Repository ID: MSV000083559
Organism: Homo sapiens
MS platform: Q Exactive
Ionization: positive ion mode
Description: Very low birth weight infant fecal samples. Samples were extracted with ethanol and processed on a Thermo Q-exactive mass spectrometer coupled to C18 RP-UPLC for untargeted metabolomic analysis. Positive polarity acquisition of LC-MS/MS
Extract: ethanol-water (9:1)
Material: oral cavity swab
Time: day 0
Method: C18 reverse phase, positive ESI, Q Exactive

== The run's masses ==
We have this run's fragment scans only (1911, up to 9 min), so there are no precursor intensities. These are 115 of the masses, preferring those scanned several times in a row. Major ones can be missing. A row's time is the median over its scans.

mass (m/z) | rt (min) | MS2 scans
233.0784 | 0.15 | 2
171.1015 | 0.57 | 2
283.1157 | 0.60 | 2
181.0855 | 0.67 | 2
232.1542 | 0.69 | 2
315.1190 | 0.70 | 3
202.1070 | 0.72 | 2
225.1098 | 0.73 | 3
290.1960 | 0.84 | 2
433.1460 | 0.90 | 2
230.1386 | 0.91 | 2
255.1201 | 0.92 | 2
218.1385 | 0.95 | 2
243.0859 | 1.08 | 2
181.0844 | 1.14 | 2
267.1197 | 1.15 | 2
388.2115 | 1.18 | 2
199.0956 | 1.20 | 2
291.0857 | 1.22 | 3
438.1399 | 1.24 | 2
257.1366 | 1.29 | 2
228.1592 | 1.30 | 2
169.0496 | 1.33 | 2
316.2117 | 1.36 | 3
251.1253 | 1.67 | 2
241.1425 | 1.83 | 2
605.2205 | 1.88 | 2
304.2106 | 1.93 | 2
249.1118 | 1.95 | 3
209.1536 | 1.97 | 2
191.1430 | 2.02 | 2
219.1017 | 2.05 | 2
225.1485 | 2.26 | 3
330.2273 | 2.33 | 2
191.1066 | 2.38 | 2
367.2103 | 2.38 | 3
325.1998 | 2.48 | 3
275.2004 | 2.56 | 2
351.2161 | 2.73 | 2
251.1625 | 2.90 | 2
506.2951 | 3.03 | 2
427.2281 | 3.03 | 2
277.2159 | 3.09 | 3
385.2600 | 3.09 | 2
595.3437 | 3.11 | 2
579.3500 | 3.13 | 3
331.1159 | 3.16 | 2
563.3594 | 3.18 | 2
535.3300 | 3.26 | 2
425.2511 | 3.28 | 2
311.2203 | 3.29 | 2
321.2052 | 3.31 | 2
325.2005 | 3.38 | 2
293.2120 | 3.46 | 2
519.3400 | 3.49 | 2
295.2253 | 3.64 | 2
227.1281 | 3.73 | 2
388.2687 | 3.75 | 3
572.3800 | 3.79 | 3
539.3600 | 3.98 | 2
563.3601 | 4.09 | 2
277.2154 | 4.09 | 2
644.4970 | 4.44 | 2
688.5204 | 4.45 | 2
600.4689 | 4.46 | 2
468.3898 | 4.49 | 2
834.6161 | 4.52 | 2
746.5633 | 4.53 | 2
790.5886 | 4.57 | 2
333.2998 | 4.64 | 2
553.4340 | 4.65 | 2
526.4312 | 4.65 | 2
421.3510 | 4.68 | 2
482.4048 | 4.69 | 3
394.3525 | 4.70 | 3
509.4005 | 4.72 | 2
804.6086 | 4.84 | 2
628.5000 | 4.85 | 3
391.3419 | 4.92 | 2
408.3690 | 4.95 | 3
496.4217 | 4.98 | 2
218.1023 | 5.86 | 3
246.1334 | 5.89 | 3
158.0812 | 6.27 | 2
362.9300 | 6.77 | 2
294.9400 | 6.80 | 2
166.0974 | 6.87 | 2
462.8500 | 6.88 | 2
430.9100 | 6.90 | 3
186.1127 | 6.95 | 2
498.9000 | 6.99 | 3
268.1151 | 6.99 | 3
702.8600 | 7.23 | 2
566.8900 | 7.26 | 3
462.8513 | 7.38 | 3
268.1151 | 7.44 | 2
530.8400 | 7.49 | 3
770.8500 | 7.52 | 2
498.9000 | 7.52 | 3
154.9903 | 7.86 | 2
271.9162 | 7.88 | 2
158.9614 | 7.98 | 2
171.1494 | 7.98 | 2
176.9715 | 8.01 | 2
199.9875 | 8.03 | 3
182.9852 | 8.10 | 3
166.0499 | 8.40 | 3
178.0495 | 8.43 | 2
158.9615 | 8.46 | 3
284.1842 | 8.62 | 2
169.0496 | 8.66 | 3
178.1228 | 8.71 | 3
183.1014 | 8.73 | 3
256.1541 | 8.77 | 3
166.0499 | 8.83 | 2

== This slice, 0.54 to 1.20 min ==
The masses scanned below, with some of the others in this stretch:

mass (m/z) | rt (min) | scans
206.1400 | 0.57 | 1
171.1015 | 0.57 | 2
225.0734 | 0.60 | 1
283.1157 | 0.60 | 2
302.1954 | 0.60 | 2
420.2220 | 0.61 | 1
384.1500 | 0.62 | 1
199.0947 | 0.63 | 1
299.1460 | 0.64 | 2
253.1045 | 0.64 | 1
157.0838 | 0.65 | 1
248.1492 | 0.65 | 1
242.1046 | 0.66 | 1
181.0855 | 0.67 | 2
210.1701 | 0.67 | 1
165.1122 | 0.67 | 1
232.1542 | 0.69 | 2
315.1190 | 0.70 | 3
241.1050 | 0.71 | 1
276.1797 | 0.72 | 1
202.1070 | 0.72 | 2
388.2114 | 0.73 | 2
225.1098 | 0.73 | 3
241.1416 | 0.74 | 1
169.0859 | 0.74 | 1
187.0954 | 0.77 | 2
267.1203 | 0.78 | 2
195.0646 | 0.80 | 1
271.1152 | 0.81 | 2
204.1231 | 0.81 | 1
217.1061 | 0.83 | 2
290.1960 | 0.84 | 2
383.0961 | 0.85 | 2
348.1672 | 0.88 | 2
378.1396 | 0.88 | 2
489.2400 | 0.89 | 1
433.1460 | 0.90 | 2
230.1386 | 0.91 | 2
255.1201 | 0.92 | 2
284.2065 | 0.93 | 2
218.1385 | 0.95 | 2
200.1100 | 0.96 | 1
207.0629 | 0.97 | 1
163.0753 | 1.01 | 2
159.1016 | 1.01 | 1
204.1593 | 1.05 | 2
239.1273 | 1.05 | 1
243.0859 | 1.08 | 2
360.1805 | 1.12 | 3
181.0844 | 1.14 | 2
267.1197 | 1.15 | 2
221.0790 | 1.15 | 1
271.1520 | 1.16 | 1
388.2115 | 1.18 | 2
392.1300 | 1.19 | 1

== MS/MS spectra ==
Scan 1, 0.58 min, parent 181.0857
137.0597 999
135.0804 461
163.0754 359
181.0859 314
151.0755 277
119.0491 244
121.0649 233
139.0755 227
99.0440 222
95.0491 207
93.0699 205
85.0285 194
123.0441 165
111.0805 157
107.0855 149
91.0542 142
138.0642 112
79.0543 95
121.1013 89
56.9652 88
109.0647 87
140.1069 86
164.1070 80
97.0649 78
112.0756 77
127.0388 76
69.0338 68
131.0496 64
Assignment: Composition C10H13O3+; not identified further. (p = 1.00).
Fragment ions: 181.0859 = precursor; 163.0754 = C10H11O2+ (H2O lost); 151.0755 = C9H11O2+ (CH2O lost); 139.0755 = C8H11O2+ (C2H2O lost); 137.0597 = C8H9O2+ (C2H4O lost); 131.0496 = C9H7O+; 127.0388 = C6H7O3+ (C4H6 lost); 123.0441 = C7H7O2+ (C3H6O lost); 121.0649 = C8H9O+ (C2H4O2 lost); 119.0491 = C8H7O+ (C2H6O2 lost); 111.0805 = C7H11O+ (C3H2O2 lost); 109.0647 = C7H9O+ (C3H4O2 lost); 107.0855 = C8H11+ (C2H2O3 lost); 99.0440 = C5H7O2+ (C5H6O lost); 97.0649 = C6H9O+ (C4H4O2 lost); 95.0491 = C6H7O+ (C4H6O2 lost); 93.0699 = C7H9+ (C3H4O3 lost); 91.0542 = C7H7+ (C3H6O3 lost); 85.0285 = C4H5O2+ (C6H8O lost); 79.0543 = C6H7+; 69.0338 = C4H5O+

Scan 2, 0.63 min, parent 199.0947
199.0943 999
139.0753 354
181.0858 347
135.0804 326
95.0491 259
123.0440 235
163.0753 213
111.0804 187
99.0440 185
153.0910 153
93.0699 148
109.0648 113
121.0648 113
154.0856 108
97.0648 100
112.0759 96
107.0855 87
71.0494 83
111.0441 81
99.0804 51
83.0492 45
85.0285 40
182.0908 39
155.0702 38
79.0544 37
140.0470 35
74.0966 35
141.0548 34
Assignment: Fragments with one fitting formula: 107.0855 C8H11+, 93.0699 C7H9+, 85.0285 C4H5O2+, 79.0544 C6H7+.

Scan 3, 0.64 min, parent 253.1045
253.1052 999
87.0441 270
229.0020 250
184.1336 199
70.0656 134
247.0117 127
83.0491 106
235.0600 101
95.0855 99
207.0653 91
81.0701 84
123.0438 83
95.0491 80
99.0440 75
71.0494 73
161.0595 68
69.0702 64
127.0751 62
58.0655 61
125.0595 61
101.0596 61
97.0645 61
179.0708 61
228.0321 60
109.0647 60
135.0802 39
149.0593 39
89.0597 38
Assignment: Fragments with one fitting formula: 95.0855 C7H11+, 89.0597 C4H9O2+, 87.0441 C4H7O2+, 81.0701 C6H9+, 70.0656 C4H8N+, 69.0702 C5H9+, 58.0655 C3H8N+.

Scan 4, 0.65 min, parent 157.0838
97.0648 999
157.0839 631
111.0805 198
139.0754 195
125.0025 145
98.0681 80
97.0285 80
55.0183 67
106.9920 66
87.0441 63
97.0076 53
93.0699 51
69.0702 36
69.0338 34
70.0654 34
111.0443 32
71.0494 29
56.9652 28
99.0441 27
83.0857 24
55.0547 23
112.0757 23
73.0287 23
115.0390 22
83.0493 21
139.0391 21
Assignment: Ion formula probably C6H14NaO3+. A better scan would help confirm this. (p = 0.83).
Fragment ions: 157.0839 = precursor; 97.0648 = C6H9O+; 87.0441 = C4H7O2+; 55.0183 = C3H3O+

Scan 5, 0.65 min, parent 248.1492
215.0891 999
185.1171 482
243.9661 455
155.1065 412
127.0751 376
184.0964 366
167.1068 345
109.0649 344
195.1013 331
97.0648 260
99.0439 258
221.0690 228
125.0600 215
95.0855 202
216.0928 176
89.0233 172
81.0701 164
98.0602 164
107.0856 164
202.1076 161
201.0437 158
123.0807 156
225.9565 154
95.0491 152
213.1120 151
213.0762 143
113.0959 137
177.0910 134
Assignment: Composition C11H22NO5+; not identified further. (p = 0.99).
Fragment ions: 213.1120 = C11H17O4+ (H2O + NH3 lost); 202.1076 = C9H16NO4+ (C2H6O lost); 195.1013 = C11H15O3+ (2 H2O + NH3 lost); 185.1171 = C10H17O3+ (CH5NO2 lost); 184.0964 = C9H14NO3+; 177.0910 = C11H13O2+; 167.1068 = C10H15O2+; 155.1065 = C9H15O2+ (C2H7NO3 lost); 127.0751 = C7H11O2+; 125.0600 = C7H9O2+; 113.0959 = C7H13O+; 109.0649 = C7H9O+; 107.0856 = C8H11+; 99.0439 = C5H7O2+; 97.0648 = C6H9O+; 95.0855 = C7H11+; 95.0491 = C6H7O+; 89.0233 = C3H5O3+; 81.0701 = C6H9+

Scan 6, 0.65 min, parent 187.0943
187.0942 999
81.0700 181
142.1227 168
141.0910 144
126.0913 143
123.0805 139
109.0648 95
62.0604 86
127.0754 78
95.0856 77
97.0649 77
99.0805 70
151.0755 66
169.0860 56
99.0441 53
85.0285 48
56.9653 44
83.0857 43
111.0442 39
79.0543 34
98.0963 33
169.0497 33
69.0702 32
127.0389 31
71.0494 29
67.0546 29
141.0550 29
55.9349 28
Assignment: Fragments with one fitting formula: 62.0604 C2H8NO+.

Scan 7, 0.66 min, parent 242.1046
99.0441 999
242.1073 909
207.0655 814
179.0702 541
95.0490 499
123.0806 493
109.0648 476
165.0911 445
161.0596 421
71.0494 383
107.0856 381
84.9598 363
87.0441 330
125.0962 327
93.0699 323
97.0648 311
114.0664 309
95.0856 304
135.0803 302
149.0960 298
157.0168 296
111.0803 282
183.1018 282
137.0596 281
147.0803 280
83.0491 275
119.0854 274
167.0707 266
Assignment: Fragments with one fitting formula: 119.0854 C9H11+, 107.0856 C8H11+, 95.0856 C7H11+, 93.0699 C7H9+.

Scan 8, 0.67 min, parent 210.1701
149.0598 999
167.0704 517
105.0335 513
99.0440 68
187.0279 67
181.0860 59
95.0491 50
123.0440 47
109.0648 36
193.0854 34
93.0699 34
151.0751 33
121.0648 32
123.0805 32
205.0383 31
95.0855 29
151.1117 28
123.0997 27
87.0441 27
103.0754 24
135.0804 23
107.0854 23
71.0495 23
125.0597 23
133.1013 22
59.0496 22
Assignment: Ion formula probably C9H24NO4+. The call may need more than this one scan. Some main peaks are unassigned, so the spectrum may be mixed.

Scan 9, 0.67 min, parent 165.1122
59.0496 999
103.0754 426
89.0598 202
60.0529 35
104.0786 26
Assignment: Likely Triethylene glycol monomethyl ether, COCCOCCOCCO (C7H16O4, [M+H]+). (p = 0.75). Class: Organooxygen compounds.
Candidates for C7H16O4 [M+H]+, with the chance of each: Triethylene glycol monomethyl ether, COCCOCCOCCO, p=0.75; other, p=0.25
Fragment ions: 103.0754 = C5H11O2+ from *CCOCCOC; 89.0598 = C4H9O2+ (C3H8O2 lost); 59.0496 = C3H7O+

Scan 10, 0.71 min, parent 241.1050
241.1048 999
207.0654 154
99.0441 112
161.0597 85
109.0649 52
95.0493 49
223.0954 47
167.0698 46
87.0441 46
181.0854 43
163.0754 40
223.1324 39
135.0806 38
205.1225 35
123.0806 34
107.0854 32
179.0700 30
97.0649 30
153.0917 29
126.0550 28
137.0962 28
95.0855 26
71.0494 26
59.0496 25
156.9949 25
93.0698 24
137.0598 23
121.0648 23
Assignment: Ion formula probably C10H18NaO5+. This ion alone may not settle the call. (p = 0.88).
Fragment ions: 241.1048 = precursor; 223.0954 = C10H16NaO4+ (H2O lost); 181.0854 = C10H13O3+; 167.0698 = C9H11O3+; 163.0754 = C10H11O2+; 153.0917 = C9H13O2+; 137.0962 = C9H13O+; 137.0598 = C8H9O2+; 121.0648 = C8H9O+; 109.0649 = C7H9O+; 107.0854 = C8H11+; 99.0441 = C5H7O2+; 97.0649 = C6H9O+; 95.0855 = C7H11+; 95.0493 = C6H7O+; 93.0698 = C7H9+; 87.0441 = C4H7O2+; 71.0494 = C4H7O+; 59.0496 = C3H7O+

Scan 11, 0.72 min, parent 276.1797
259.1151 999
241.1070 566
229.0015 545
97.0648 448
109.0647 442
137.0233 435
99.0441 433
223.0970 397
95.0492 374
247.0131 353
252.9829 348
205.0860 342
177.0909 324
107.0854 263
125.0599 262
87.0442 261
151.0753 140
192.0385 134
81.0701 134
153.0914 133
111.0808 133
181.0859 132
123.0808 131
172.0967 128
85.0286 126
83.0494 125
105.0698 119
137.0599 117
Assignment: Ion formula probably C13H26NO5+. This ion alone may not settle the call. (p = 0.87).
Fragment ions: 181.0859 = C10H13O3+; 177.0909 = C11H13O2+; 172.0967 = C8H14NO3+; 151.0753 = C9H11O2+; 137.0599 = C8H9O2+; 137.0233 = C7H5O3+; 125.0599 = C7H9O2+; 111.0808 = C7H11O+; 109.0647 = C7H9O+; 107.0854 = C8H11+; 105.0698 = C8H9+; 99.0441 = C5H7O2+; 97.0648 = C6H9O+; 95.0492 = C6H7O+; 87.0442 = C4H7O2+; 85.0286 = C4H5O2+; 83.0494 = C5H7O+; 81.0701 = C6H9+

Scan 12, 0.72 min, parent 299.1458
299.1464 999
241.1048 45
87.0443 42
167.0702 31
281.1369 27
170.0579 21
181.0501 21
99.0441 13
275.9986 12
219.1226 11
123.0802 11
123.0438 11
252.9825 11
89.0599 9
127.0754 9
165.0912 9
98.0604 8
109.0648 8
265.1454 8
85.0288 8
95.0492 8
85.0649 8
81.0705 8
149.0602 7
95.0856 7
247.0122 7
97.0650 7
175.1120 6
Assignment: Ion formula probably C13H24NaO6+. A better scan would help confirm this. (p = 0.81).
Fragment ions: 299.1464 = precursor; 281.1369 = C13H22NaO5+ (H2O lost); 241.1048 = C10H18NaO5+ (C3H6O lost); 219.1226 = C10H19O5+ (C3H5NaO lost); 175.1120 = C12H15O+; 165.0912 = C10H13O2+; 149.0602 = C9H9O2+; 127.0754 = C7H11O2+; 123.0438 = C7H7O2+; 109.0648 = C7H9O+; 99.0441 = C5H7O2+; 97.0650 = C6H9O+; 95.0856 = C7H11+; 95.0492 = C6H7O+; 89.0599 = C4H9O2+; 87.0443 = C4H7O2+; 85.0649 = C5H9O+; 85.0288 = C4H5O2+; 81.0705 = C6H9+

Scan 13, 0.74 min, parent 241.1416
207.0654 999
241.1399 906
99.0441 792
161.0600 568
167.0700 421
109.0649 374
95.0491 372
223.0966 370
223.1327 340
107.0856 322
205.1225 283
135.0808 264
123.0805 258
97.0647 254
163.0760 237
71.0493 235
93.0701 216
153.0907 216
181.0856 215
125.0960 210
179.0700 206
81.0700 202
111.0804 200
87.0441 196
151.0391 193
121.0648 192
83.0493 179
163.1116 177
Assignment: Ion formula probably C13H21O4+. The call may need more than this one scan. (p = 0.54).
Fragment ions: 223.1327 = C13H19O3+ (H2O lost); 205.1225 = C13H17O2+ (2 H2O lost); 181.0856 = C10H13O3+ (C3H8O lost); 179.0700 = C10H11O3+; 167.0700 = C9H11O3+ (C4H10O lost); 163.1116 = C11H15O+ (C2H6O3 lost); 163.0760 = C10H11O2+; 161.0600 = C10H9O2+; 153.0907 = C9H13O2+ (C4H8O2 lost); 121.0648 = C8H9O+; 111.0804 = C7H11O+; 109.0649 = C7H9O+; 107.0856 = C8H11+; 99.0441 = C5H7O2+; 97.0647 = C6H9O+; 95.0491 = C6H7O+; 93.0701 = C7H9+; 87.0441 = C4H7O2+; 83.0493 = C5H7O+; 81.0700 = C6H9+; 71.0493 = C4H7O+

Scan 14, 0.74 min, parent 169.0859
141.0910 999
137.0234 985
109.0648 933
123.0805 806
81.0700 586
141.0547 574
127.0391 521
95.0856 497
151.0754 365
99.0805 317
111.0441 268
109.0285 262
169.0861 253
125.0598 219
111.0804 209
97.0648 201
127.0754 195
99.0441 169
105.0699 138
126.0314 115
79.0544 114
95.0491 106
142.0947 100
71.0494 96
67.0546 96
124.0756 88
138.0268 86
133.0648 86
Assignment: C9H13O3+; most likely C9H12O3 as [M+H]+. No structure assigned. (p = 0.76).
Candidates for C9H12O3 [M+H]+, with the chance of each: Epoxyoxophorone, CC1(C)CC(=O)C2OC2(C)C1=O, p=0.05; 8-oxaspiro[4.5]decane-7,9-dione, O=C1CC2(CCCC2)CC(=O)O1, p=0.05; other, p=0.90
Fragment ions: 169.0861 = precursor; 151.0754 = C9H11O2+ (H2O lost); 141.0910 = C8H13O2+ (CO lost); 141.0547 = C7H9O3+ (C2H4 lost); 133.0648 = C9H9O+ (2 H2O lost); 127.0754 = C7H11O2+ (C2H2O lost); 127.0391 = C6H7O3+ (C3H6 lost); 126.0314 = C6H6O3+•; 125.0598 = C7H9O2+ (C2H4O lost); 111.0804 = C7H11O+ (C2H2O2 lost); 111.0441 = C6H7O2+ (C3H6O lost); 109.0648 = C7H9O+ (C2H4O2 lost); 109.0285 = C6H5O2+ (C3H8O lost); 105.0699 = C8H9+ (CH2O2 + H2O lost); 99.0805 = C6H11O+ (C3H2O2 lost); 99.0441 = C5H7O2+ (C4H6O lost); 97.0648 = C6H9O+ (C3H4O2 lost); 95.0856 = C7H11+ (C2H2O3 lost); 95.0491 = C6H7O+ (C3H6O2 lost); 81.0700 = C6H9+ (C3H4O3 lost); 79.0544 = C6H7+ (C3H6O3 lost); 71.0494 = C4H7O+ (C5H6O2 lost); 67.0546 = C5H7+

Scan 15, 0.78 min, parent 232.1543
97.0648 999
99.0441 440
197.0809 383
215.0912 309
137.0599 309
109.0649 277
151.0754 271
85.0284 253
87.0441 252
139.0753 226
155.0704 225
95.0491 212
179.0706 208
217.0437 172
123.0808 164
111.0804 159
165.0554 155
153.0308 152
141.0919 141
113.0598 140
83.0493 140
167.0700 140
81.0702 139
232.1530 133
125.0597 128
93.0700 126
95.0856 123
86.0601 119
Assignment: C11H22NO4+; most likely C11H18O4 as [M+NH4]+. No structure assigned. (p = 0.93).
Fragment ions: 232.1530 = precursor; 155.0704 = C8H11O3+; 151.0754 = C9H11O2+; 141.0919 = C8H13O2+ (C3H9NO2 lost); 139.0753 = C8H11O2+; 137.0599 = C8H9O2+; 125.0597 = C7H9O2+; 113.0598 = C6H9O2+; 111.0804 = C7H11O+; 109.0649 = C7H9O+; 99.0441 = C5H7O2+; 97.0648 = C6H9O+; 95.0856 = C7H11+; 95.0491 = C6H7O+; 93.0700 = C7H9+; 87.0441 = C4H7O2+; 85.0284 = C4H5O2+; 83.0493 = C5H7O+; 81.0702 = C6H9+

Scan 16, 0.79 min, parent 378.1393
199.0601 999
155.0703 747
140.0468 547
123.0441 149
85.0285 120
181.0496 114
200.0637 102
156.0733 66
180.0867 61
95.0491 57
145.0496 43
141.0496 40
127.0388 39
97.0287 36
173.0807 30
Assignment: [M+NH4]+ of C15H20O10: Glucosyringic acid, COc1cc(C(=O)O)cc(OC)c1OC1OC(CO)C(O)C(O)C1O, or an isomer much like it. (p = 0.94). Class: Tannins.
Candidates for C15H20O10 [M+NH4]+, with the chance of each: Glucosyringic acid, COc1cc(C(=O)O)cc(OC)c1OC1OC(CO)C(O)C(O)C1O, p=0.40; Benzoic acid + 1O, 2MeO, O-Hex, COc1cc(C(=O)OC2OC(CO)C(O)C(O)C2O)cc(OC)c1O, p=0.12; other, p=0.48
Fragment ions: 199.0601 = C9H11O5+; 181.0496 = C9H9O4+; 180.0867 = C6H14NO5+; 155.0703 = C8H11O3+; 145.0496 = C6H9O4+; 140.0468 = C7H8O3+•; 123.0441 = C7H7O2+; 95.0491 = C6H7O+; 85.0285 = C4H5O2+

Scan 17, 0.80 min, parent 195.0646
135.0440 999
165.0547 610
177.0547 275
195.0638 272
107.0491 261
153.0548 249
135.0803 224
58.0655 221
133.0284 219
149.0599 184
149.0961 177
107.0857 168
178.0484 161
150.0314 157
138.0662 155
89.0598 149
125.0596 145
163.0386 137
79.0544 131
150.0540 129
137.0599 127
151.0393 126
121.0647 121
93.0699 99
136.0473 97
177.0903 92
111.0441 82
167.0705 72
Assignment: C10H11O4+; most likely C10H10O4 as [M+H]+. No structure assigned. (p = 0.79).
Fragment ions: 195.0638 = precursor; 177.0547 = C10H9O3+ (H2O lost); 167.0705 = C9H11O3+ (CO lost); 165.0547 = C9H9O3+ (CH2O lost); 163.0386 = C9H7O3+ (CH4O lost); 153.0548 = C8H9O3+ (C2H2O lost); 151.0393 = C8H7O3+ (C2H4O lost); 150.0314 = C8H6O3+•; 149.0599 = C9H9O2+ (CH2O2 lost); 137.0599 = C8H9O2+ (C2H2O2 lost); 135.0440 = C8H7O2+ (C2H4O2 lost); 133.0284 = C8H5O2+ (C2H6O2 lost); 125.0596 = C7H9O2+ (C3H2O2 lost); 121.0647 = C8H9O+ (C2H2O3 lost); 111.0441 = C6H7O2+ (C4H4O2 lost); 107.0857 = C8H11+ (C2O4 lost); 107.0491 = C7H7O+ (C3H4O3 lost); 93.0699 = C7H9+; 79.0544 = C6H7+

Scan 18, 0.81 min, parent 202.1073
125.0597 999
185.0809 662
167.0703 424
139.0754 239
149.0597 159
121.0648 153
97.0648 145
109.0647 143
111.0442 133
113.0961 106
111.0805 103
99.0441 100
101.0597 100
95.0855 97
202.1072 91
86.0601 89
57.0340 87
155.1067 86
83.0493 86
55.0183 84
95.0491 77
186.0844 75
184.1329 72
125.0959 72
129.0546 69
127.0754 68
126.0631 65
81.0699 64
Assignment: Composition C9H16NO4+; not identified further. (p = 1.00).
Fragment ions: 202.1072 = precursor; 185.0809 = C9H13O4+ (NH3 lost); 167.0703 = C9H11O3+ (H2O + NH3 lost); 149.0597 = C9H9O2+ (2 H2O + NH3 lost); 139.0754 = C8H11O2+ (CH5NO2 lost); 129.0546 = C6H9O3+ (C3H7NO lost); 127.0754 = C7H11O2+ (C2H5NO2 lost); 125.0597 = C7H9O2+ (C2H7NO2 lost); 121.0648 = C8H9O+; 113.0961 = C7H13O+ (C2H3NO3 lost); 111.0805 = C7H11O+ (C2H5NO3 lost); 111.0442 = C6H7O2+ (C3H9NO2 lost); 109.0647 = C7H9O+ (C2H7NO3 lost); 101.0597 = C5H9O2+; 99.0441 = C5H7O2+; 97.0648 = C6H9O+; 95.0855 = C7H11+; 95.0491 = C6H7O+; 83.0493 = C5H7O+; 81.0699 = C6H9+; 57.0340 = C3H5O+; 55.0183 = C3H3O+

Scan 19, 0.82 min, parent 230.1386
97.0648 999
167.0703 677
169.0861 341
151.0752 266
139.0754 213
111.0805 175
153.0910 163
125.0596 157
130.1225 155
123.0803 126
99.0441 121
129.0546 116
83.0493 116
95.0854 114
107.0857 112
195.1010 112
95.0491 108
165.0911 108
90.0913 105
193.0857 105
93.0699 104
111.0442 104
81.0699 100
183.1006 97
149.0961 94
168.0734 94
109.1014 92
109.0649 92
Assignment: C11H20NO4+; most likely C11H16O4 as [M+NH4]+. No structure assigned. (p = 0.97).
Fragment ions: 195.1010 = C11H15O3+ (H2O + NH3 lost); 183.1006 = C10H15O3+ (CH5NO lost); 169.0861 = C9H13O3+ (C2H7NO lost); 167.0703 = C9H11O3+; 165.0911 = C10H13O2+; 153.0910 = C9H13O2+ (C2H7NO2 lost); 151.0752 = C9H11O2+; 149.0961 = C10H13O+; 139.0754 = C8H11O2+ (C3H9NO2 lost); 129.0546 = C6H9O3+; 125.0596 = C7H9O2+; 111.0805 = C7H11O+; 111.0442 = C6H7O2+; 109.1014 = C8H13+; 109.0649 = C7H9O+; 107.0857 = C8H11+; 99.0441 = C5H7O2+; 97.0648 = C6H9O+; 95.0854 = C7H11+; 95.0491 = C6H7O+; 93.0699 = C7H9+; 83.0493 = C5H7O+; 81.0699 = C6H9+

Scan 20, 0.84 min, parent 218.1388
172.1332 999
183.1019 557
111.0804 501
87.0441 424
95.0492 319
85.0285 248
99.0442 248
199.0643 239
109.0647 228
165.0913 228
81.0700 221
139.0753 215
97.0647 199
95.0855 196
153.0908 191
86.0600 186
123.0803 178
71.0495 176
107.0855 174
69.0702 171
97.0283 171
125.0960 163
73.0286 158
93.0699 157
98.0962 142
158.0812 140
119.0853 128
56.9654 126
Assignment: Composition C10H20NO4+; not identified further. (p = 1.00).
Fragment ions: 183.1019 = C10H15O3+ (H2O + NH3 lost); 172.1332 = C9H18NO2+ (CH2O2 lost); 165.0913 = C10H13O2+ (2 H2O + NH3 lost); 158.0812 = C7H12NO3+ (C3H8O lost); 153.0908 = C9H13O2+; 139.0753 = C8H11O2+; 119.0853 = C9H11+; 111.0804 = C7H11O+; 109.0647 = C7H9O+; 107.0855 = C8H11+; 99.0442 = C5H7O2+; 98.0962 = C6H12N+; 97.0647 = C6H9O+; 97.0283 = C5H5O2+; 95.0855 = C7H11+; 95.0492 = C6H7O+; 93.0699 = C7H9+; 87.0441 = C4H7O2+; 86.0600 = C4H8NO+; 85.0285 = C4H5O2+; 81.0700 = C6H9+; 73.0286 = C3H5O2+; 71.0495 = C4H7O+; 69.0702 = C5H9+

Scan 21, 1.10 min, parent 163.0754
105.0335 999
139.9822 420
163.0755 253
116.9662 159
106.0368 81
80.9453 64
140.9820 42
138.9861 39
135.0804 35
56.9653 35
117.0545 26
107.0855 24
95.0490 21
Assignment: Composition C10H11O2+; not identified further. (p = 1.00).
Fragment ions: 163.0755 = precursor; 105.0335 = C7H5O+ (C3H6O lost)

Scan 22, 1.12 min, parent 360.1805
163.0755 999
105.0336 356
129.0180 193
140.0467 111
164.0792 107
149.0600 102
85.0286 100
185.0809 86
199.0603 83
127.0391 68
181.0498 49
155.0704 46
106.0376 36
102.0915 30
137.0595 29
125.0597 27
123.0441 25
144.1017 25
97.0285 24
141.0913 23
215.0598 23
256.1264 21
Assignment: C20H26NO5+; most likely C20H22O5 as [M+NH4]+. No structure assigned. (p = 0.91).
Fragment ions: 199.0603 = C9H11O5+; 185.0809 = C9H13O4+; 181.0498 = C9H9O4+; 163.0755 = C10H11O2+; 155.0704 = C8H11O3+; 149.0600 = C9H9O2+; 140.0467 = C7H8O3+•; 129.0180 = C5H5O4+; 127.0391 = C6H7O3+; 105.0336 = C7H5O+; 85.0286 = C4H5O2+

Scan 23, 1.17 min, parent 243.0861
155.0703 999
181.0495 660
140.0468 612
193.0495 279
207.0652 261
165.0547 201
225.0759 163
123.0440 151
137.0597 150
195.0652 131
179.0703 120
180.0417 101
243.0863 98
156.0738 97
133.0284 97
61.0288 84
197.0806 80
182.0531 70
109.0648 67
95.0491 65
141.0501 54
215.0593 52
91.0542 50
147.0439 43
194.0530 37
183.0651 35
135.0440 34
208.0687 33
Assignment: C11H15O6+; most likely C11H14O6 as [M+H]+. No structure assigned. (p = 0.99).
Candidates for C11H14O6 [M+H]+, with the chance of each: 2,3-dihydroxy-1-(4-hydroxy-3,5-dimethoxyphenyl)propan-1-one, COc1cc(C(=O)C(O)CO)cc(OC)c1O, p=0.48; methyl 2-hydroxy-2-(4-hydroxy-3,5-dimethoxyphenyl)acetate, COC(=O)C(O)c1cc(OC)c(O)c(OC)c1, p=0.04; other, p=0.48
Fragment ions: 243.0863 = precursor; 225.0759 = C11H13O5+ (H2O lost); 207.0652 = C11H11O4+ (2 H2O lost); 197.0806 = C10H13O4+ (CH2O2 lost); 195.0652 = C10H11O4+ (CH4O2 lost); 193.0495 = C10H9O4+; 181.0495 = C9H9O4+ (C2H6O2 lost); 180.0417 = C9H8O4+•; 179.0703 = C10H11O3+ (CH2O2 + H2O lost); 165.0547 = C9H9O3+ (C2H6O3 lost); 155.0703 = C8H11O3+ (C3H4O3 lost); 147.0439 = C9H7O2+; 140.0468 = C7H8O3+•; 137.0597 = C8H9O2+; 133.0284 = C8H5O2+; 123.0440 = C7H7O2+; 109.0648 = C7H9O+; 95.0491 = C6H7O+; 91.0542 = C7H7+; 61.0288 = C2H5O2+

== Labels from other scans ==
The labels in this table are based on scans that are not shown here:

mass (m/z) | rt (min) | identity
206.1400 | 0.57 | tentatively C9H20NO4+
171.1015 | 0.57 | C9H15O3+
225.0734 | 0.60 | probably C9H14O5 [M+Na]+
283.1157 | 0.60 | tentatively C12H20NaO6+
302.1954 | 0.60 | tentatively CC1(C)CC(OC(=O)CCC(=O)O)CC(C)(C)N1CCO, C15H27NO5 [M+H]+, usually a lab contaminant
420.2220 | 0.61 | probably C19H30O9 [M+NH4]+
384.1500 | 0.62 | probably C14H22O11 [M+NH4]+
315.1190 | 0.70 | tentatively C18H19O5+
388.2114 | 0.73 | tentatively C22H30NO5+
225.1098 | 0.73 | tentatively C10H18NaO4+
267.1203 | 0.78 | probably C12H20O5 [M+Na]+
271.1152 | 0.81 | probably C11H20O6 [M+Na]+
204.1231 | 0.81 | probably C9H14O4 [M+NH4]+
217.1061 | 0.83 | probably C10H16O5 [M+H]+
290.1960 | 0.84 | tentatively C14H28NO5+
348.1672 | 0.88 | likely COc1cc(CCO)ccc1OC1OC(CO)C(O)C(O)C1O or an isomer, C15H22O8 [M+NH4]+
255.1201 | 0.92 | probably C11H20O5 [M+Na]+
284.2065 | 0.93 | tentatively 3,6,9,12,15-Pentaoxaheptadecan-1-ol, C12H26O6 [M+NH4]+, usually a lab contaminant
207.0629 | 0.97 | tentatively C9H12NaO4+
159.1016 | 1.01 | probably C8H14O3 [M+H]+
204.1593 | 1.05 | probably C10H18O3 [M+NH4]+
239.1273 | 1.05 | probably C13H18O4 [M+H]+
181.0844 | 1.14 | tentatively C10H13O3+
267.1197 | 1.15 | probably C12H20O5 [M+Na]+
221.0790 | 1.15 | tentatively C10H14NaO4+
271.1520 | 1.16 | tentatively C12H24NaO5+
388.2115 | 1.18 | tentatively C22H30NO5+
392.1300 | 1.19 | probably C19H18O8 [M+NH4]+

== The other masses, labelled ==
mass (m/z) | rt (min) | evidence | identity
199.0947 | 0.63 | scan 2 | unassigned
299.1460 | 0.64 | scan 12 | tentatively C13H24NaO6+
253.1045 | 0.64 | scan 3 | unassigned
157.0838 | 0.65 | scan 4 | tentatively C6H14NaO3+
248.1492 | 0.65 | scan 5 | C11H22NO5+
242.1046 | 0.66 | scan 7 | unassigned
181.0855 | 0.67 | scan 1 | C10H13O3+
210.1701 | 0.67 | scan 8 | tentatively C9H24NO4+ (the spectrum may be mixed)
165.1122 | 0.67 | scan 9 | likely Triethylene glycol monomethyl ether, C7H16O4 [M+H]+, usually a lab contaminant
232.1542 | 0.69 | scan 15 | probably C11H18O4 [M+NH4]+
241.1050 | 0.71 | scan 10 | tentatively C10H18NaO5+
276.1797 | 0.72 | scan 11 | tentatively C13H26NO5+
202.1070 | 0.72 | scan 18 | C9H16NO4+
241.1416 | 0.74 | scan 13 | tentatively C13H21O4+
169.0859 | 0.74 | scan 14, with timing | probably [M+H-H2O]+ of the molecule that gives 204.1231 (C9H14O4)
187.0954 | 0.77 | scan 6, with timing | probably [M+H]+ of the molecule that gives 204.1231 (C9H14O4)
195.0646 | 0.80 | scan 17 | probably C10H10O4 [M+H]+
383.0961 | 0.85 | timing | probably [M+Na]+ of the molecule that gives 378.1396 (Glucosyringic acid or an isomer)
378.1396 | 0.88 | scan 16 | Glucosyringic acid or an isomer, C15H20O10 [M+NH4]+
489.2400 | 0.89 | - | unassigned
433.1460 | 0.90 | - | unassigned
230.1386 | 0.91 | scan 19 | probably C11H16O4 [M+NH4]+
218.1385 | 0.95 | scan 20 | C10H20NO4+
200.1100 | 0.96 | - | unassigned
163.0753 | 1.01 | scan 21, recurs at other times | C10H11O2+ (perhaps background, or a peak's tail)
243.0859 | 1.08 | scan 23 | probably C11H14O6 [M+H]+
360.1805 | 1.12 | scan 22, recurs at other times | probably C20H22O5 [M+NH4]+ (perhaps background, or a peak's tail)

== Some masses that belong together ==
- At 0.81 min, 3 masses probably come from one molecule, C9H14O4: 204.1231 [M+NH4]+, 187.0954 [M+H]+ and 169.0859 [M+H-H2O]+.
- At 0.88 min, 2 masses probably come from one molecule, Glucosyringic acid or an isomer (C15H20O10): 378.1396 [M+NH4]+ and 383.0961 [M+Na]+.